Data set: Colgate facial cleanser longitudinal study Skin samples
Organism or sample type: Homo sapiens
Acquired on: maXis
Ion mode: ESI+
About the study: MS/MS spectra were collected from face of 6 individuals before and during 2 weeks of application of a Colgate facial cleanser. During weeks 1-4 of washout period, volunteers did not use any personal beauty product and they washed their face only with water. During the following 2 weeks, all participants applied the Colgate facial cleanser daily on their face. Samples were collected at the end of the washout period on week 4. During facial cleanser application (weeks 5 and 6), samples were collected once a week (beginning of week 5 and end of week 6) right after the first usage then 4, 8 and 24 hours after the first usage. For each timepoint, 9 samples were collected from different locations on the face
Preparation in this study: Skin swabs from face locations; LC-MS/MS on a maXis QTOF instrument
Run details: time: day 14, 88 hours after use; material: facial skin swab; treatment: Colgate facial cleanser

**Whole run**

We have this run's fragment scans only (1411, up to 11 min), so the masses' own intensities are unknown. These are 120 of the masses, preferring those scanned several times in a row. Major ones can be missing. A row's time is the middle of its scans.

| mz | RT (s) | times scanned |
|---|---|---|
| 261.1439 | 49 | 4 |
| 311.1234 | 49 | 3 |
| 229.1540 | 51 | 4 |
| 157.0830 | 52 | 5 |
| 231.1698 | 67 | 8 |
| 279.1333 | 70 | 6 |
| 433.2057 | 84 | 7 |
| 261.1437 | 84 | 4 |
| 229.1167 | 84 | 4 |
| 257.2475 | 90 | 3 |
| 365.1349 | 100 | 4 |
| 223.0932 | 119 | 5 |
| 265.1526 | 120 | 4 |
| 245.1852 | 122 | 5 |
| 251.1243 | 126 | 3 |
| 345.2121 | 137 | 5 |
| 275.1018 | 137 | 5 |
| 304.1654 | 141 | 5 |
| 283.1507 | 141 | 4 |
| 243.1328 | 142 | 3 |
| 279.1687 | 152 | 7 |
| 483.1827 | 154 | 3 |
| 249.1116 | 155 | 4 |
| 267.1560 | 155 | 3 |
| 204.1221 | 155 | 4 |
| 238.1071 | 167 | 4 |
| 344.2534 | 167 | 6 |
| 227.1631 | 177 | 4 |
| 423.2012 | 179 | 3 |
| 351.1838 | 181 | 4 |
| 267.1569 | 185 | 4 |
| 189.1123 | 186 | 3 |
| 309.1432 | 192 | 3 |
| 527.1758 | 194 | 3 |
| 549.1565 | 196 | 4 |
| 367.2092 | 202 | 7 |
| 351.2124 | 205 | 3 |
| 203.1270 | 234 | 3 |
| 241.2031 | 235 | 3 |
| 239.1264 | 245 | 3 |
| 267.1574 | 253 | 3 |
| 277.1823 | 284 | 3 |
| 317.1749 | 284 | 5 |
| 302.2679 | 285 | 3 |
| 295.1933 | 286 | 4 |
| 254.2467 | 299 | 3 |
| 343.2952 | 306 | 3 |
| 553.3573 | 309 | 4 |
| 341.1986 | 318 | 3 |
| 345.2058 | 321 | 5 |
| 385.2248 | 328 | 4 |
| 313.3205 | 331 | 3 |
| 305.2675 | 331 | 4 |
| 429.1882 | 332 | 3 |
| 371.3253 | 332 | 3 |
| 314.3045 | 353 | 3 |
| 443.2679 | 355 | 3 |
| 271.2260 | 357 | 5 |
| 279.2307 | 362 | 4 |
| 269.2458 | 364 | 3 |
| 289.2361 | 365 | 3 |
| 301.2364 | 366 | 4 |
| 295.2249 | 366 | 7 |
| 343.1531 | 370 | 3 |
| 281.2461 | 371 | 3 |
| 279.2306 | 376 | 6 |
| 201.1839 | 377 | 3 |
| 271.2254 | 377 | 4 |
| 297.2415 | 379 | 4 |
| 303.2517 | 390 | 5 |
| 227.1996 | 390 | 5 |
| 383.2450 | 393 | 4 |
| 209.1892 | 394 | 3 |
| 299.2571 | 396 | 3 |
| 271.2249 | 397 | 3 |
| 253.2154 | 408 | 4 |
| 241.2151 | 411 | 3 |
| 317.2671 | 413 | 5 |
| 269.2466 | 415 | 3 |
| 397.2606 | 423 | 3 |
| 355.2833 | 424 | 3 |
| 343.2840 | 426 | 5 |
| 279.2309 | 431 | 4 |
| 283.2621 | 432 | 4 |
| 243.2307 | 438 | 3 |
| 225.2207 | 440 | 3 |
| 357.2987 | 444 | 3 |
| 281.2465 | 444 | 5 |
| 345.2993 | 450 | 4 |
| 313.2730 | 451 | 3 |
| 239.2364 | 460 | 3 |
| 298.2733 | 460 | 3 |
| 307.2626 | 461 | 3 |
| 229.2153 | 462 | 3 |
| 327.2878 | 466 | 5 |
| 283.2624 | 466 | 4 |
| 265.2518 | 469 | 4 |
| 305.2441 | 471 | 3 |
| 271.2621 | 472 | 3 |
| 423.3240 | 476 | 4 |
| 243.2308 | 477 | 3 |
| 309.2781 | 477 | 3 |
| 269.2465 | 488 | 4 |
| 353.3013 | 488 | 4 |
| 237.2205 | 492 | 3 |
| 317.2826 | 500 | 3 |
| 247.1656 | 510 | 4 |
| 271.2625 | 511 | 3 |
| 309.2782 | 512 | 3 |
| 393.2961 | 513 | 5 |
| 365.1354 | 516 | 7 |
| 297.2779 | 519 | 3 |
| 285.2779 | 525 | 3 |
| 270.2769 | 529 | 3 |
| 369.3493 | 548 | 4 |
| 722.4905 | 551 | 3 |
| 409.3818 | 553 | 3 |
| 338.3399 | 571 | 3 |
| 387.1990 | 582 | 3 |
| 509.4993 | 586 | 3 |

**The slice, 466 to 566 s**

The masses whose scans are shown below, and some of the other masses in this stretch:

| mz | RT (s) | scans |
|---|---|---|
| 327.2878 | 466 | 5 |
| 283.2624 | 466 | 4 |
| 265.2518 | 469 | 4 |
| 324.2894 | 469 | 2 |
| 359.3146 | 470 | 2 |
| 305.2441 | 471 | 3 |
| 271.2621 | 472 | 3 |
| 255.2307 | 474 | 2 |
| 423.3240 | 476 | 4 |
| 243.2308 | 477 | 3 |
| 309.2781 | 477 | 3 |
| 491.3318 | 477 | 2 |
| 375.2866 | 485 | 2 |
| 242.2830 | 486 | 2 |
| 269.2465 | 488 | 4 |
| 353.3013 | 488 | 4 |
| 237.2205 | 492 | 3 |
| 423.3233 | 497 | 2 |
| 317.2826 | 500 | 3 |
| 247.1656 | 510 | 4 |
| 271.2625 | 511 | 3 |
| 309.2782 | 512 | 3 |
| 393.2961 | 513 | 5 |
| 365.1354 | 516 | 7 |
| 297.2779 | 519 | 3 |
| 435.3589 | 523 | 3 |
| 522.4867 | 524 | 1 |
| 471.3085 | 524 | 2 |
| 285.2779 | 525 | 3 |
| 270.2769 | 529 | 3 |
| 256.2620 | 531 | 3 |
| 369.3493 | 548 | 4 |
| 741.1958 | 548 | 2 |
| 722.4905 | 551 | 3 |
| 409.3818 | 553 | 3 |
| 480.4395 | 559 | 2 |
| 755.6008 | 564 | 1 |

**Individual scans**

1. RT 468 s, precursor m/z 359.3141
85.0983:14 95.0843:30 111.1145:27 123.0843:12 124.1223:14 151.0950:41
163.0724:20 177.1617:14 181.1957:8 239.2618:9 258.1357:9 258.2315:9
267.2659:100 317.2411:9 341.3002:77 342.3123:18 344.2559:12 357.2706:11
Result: Tentatively the lipid MG 18:0 (C21H42O4, [M+H]+).
Peak formulas, by exact mass: 267.2659: C18H35O+ loss of C3H8O3; 181.1957: C13H25+ loss of C8H18O4; 177.1617: C13H21+; 151.0950: C6H15O4+; 95.0843: C7H11+

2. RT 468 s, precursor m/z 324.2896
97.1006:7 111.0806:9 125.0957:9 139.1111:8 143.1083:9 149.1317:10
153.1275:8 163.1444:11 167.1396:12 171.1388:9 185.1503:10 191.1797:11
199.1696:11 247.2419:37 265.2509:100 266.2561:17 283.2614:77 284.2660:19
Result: Best ion formula, uncertain: C20H38NO2+.
Peak formulas, by exact mass: 283.2614: C18H35O2+ loss of C2H3N; 265.2509: C18H33O+ loss of C2H5NO; 247.2419: C18H31+ loss of C2H7NO2; 199.1696: C12H23O2+ loss of C8H15N; 191.1797: C14H23+ loss of C6H15NO2; 153.1275: C10H17O+ loss of C10H21NO; 149.1317: C11H17+ loss of C9H21NO2; 139.1111: C9H15O+ loss of C11H23NO; 125.0957: C8H13O+ loss of C12H25NO; 111.0806: C7H11O+; 97.1006: C7H13+

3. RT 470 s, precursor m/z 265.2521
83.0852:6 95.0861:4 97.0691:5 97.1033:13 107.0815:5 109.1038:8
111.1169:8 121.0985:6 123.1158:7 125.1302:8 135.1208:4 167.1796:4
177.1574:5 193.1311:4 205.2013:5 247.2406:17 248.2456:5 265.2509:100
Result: The ion is C18H33O+. This scan alone may not settle the call.

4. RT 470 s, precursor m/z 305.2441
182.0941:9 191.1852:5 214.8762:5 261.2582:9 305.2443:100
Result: Best ion formula, uncertain: C20H33O2+. This scan alone may not settle the call.

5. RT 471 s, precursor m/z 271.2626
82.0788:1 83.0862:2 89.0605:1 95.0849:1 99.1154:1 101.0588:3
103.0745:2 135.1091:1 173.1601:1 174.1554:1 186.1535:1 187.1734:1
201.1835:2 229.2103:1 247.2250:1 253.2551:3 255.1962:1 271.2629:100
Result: Best ion formula, uncertain: C17H35O2+.

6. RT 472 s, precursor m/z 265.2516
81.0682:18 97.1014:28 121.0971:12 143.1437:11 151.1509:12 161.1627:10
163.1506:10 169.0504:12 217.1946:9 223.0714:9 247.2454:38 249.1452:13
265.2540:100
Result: Low-mass fragments fit 143.1437 C9H19O+, 97.1014 C7H13+.

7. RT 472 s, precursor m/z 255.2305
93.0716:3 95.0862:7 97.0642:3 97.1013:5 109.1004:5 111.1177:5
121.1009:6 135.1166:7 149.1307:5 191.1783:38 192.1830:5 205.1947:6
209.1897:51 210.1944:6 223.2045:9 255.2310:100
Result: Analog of FA 14:1 methyl ester; mass difference +14.0157, +CH2. Ion C16H31O2+, neutral C16H30O2. Reads as one more CH2 (methylated form or homolog). The scaffold is a hypothesis.
Peak formulas, by exact mass: 255.2310: C16H31O2+ precursor; 223.2045: C15H27O+ loss of CH4O; 209.1897: C14H25O+ loss of C2H6O; 205.1947: C15H25+; 191.1783: C14H23+; 135.1166: C10H15+; 121.1009: C9H13+; 111.1177: C8H15+ loss of C8H16O2; 109.1004: C8H13+ loss of C8H18O2; 97.1013: C7H13+ loss of C9H18O2; 97.0642: C6H9O+ loss of C10H22O; 95.0862: C7H11+ loss of C9H20O2

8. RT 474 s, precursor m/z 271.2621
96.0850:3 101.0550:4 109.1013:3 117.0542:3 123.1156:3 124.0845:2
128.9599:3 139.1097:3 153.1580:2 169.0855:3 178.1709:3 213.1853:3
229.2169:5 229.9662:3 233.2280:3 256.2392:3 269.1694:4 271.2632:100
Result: Ion C17H35O2+, likely [M+H]+ of C17H34O2; structure open.

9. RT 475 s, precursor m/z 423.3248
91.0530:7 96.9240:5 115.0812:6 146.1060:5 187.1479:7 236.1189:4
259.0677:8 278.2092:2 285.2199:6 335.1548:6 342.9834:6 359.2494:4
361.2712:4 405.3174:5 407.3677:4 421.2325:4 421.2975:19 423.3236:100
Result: Best ion formula, uncertain: C27H44NaO2+. Another ion of the same compound would help confirm this.

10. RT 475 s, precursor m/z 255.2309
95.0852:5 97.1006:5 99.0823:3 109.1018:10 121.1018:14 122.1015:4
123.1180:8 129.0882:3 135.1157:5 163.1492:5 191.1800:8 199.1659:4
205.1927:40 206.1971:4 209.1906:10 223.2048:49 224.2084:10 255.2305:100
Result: Tentatively the lipid FA 15:1 methyl ester (C16H30O2, [M+H]+).
Peak formulas, by exact mass: 255.2305: C16H31O2+ precursor; 223.2048: C15H27O+ loss of CH4O; 209.1906: C14H25O+ loss of C2H6O; 205.1927: C15H25+; 191.1800: C14H23+; 135.1157: C10H15+; 121.1018: C9H13+; 109.1018: C8H13+ loss of C8H18O2; 97.1006: C7H13+ loss of C9H18O2; 95.0852: C7H11+ loss of C9H20O2

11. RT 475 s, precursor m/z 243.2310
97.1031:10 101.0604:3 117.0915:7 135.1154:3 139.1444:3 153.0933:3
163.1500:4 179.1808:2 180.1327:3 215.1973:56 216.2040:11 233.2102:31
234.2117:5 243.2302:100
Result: The ion is C15H31O2+. This scan alone may not settle the call.

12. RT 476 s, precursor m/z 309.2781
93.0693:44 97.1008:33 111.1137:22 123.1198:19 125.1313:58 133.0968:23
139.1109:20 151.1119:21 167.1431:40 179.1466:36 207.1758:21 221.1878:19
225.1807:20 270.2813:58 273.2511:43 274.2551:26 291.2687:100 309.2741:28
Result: Ion C20H37O2+, likely [M+H]+ of C20H36O2; structure open.

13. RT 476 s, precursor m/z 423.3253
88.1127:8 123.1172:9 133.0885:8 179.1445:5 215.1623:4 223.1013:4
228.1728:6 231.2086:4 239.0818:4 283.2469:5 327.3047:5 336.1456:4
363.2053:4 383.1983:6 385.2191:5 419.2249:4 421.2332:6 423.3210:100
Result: Best ion formula, uncertain: C27H44NaO2+. Another ion of the same compound would help confirm this.

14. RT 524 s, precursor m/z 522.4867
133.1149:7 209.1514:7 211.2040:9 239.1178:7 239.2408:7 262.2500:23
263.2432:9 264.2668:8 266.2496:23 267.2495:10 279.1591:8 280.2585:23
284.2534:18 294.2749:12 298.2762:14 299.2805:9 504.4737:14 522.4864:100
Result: Lipid: Cer 33:2;O2 (C33H63NO3, [M+H]+).
Peak formulas, by exact mass: 522.4864: C33H64NO3+ precursor; 504.4737: C33H62NO2+ loss of H2O; 264.2668: C18H34N+; 262.2500: C18H32N+; 211.2040: C14H27O+; 209.1514: C13H21O2+

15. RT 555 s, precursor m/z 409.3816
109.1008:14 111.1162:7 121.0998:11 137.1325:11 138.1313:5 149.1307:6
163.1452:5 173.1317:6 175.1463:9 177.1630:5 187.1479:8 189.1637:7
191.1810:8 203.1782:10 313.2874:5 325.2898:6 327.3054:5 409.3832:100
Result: The ion is C30H49+.
Peak formulas, by exact mass: 409.3832: C30H49+ precursor; 327.3054: C24H39+ loss of C6H10; 325.2898: C24H37+ loss of C6H12; 313.2874: C23H37+ loss of C7H12; 203.1782: C15H23+; 189.1637: C14H21+; 187.1479: C14H19+; 177.1630: C13H21+; 175.1463: C13H19+; 173.1317: C13H17+; 149.1307: C11H17+; 137.1325: C10H17+; 121.0998: C9H13+; 111.1162: C8H15+; 109.1008: C8H13+

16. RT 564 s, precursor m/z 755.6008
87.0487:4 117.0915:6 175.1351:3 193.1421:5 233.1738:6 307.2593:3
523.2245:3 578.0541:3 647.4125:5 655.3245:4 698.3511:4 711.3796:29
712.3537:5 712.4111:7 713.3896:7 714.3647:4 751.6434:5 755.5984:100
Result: Low-mass fragments fit 117.0915 C6H13O2+.

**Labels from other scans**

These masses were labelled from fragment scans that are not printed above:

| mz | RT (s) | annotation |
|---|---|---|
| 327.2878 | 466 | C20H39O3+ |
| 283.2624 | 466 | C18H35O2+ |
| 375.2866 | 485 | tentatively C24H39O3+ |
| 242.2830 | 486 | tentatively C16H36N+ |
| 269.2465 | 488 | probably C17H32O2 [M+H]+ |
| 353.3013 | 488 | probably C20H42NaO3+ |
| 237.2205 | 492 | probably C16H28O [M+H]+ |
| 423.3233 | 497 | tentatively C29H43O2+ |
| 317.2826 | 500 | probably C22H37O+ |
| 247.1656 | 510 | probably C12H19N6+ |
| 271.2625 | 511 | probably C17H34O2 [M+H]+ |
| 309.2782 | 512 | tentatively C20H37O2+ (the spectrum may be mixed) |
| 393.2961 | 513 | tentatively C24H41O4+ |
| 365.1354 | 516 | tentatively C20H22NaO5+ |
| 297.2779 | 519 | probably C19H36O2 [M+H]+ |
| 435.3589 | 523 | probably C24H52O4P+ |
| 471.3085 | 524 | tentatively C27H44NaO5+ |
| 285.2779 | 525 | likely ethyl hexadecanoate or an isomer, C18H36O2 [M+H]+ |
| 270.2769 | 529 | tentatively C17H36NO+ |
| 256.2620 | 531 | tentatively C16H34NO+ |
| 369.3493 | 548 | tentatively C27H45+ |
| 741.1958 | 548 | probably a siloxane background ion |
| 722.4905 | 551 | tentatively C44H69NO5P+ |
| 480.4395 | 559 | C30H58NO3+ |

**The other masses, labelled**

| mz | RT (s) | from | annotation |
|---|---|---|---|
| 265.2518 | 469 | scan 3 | probably C18H33O+ |
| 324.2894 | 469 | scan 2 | tentatively C20H38NO2+ |
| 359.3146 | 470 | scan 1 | tentatively MG 18:0, C21H42O4 [M+H]+ |
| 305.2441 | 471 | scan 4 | tentatively C20H33O2+ |
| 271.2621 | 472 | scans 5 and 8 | probably C17H34O2 [M+H]+ |
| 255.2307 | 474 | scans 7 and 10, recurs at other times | tentatively FA 15:1 methyl ester, C16H30O2 [M+H]+ (perhaps background, or a peak's tail) |
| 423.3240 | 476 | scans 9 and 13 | tentatively C27H44NaO2+ |
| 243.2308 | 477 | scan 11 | probably C15H31O2+ |
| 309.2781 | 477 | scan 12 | probably C20H36O2 [M+H]+ |
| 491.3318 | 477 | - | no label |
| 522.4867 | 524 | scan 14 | Cer 33:2;O2, C33H63NO3 [M+H]+ |
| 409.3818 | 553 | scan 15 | C30H49+ |
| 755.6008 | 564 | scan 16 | no label |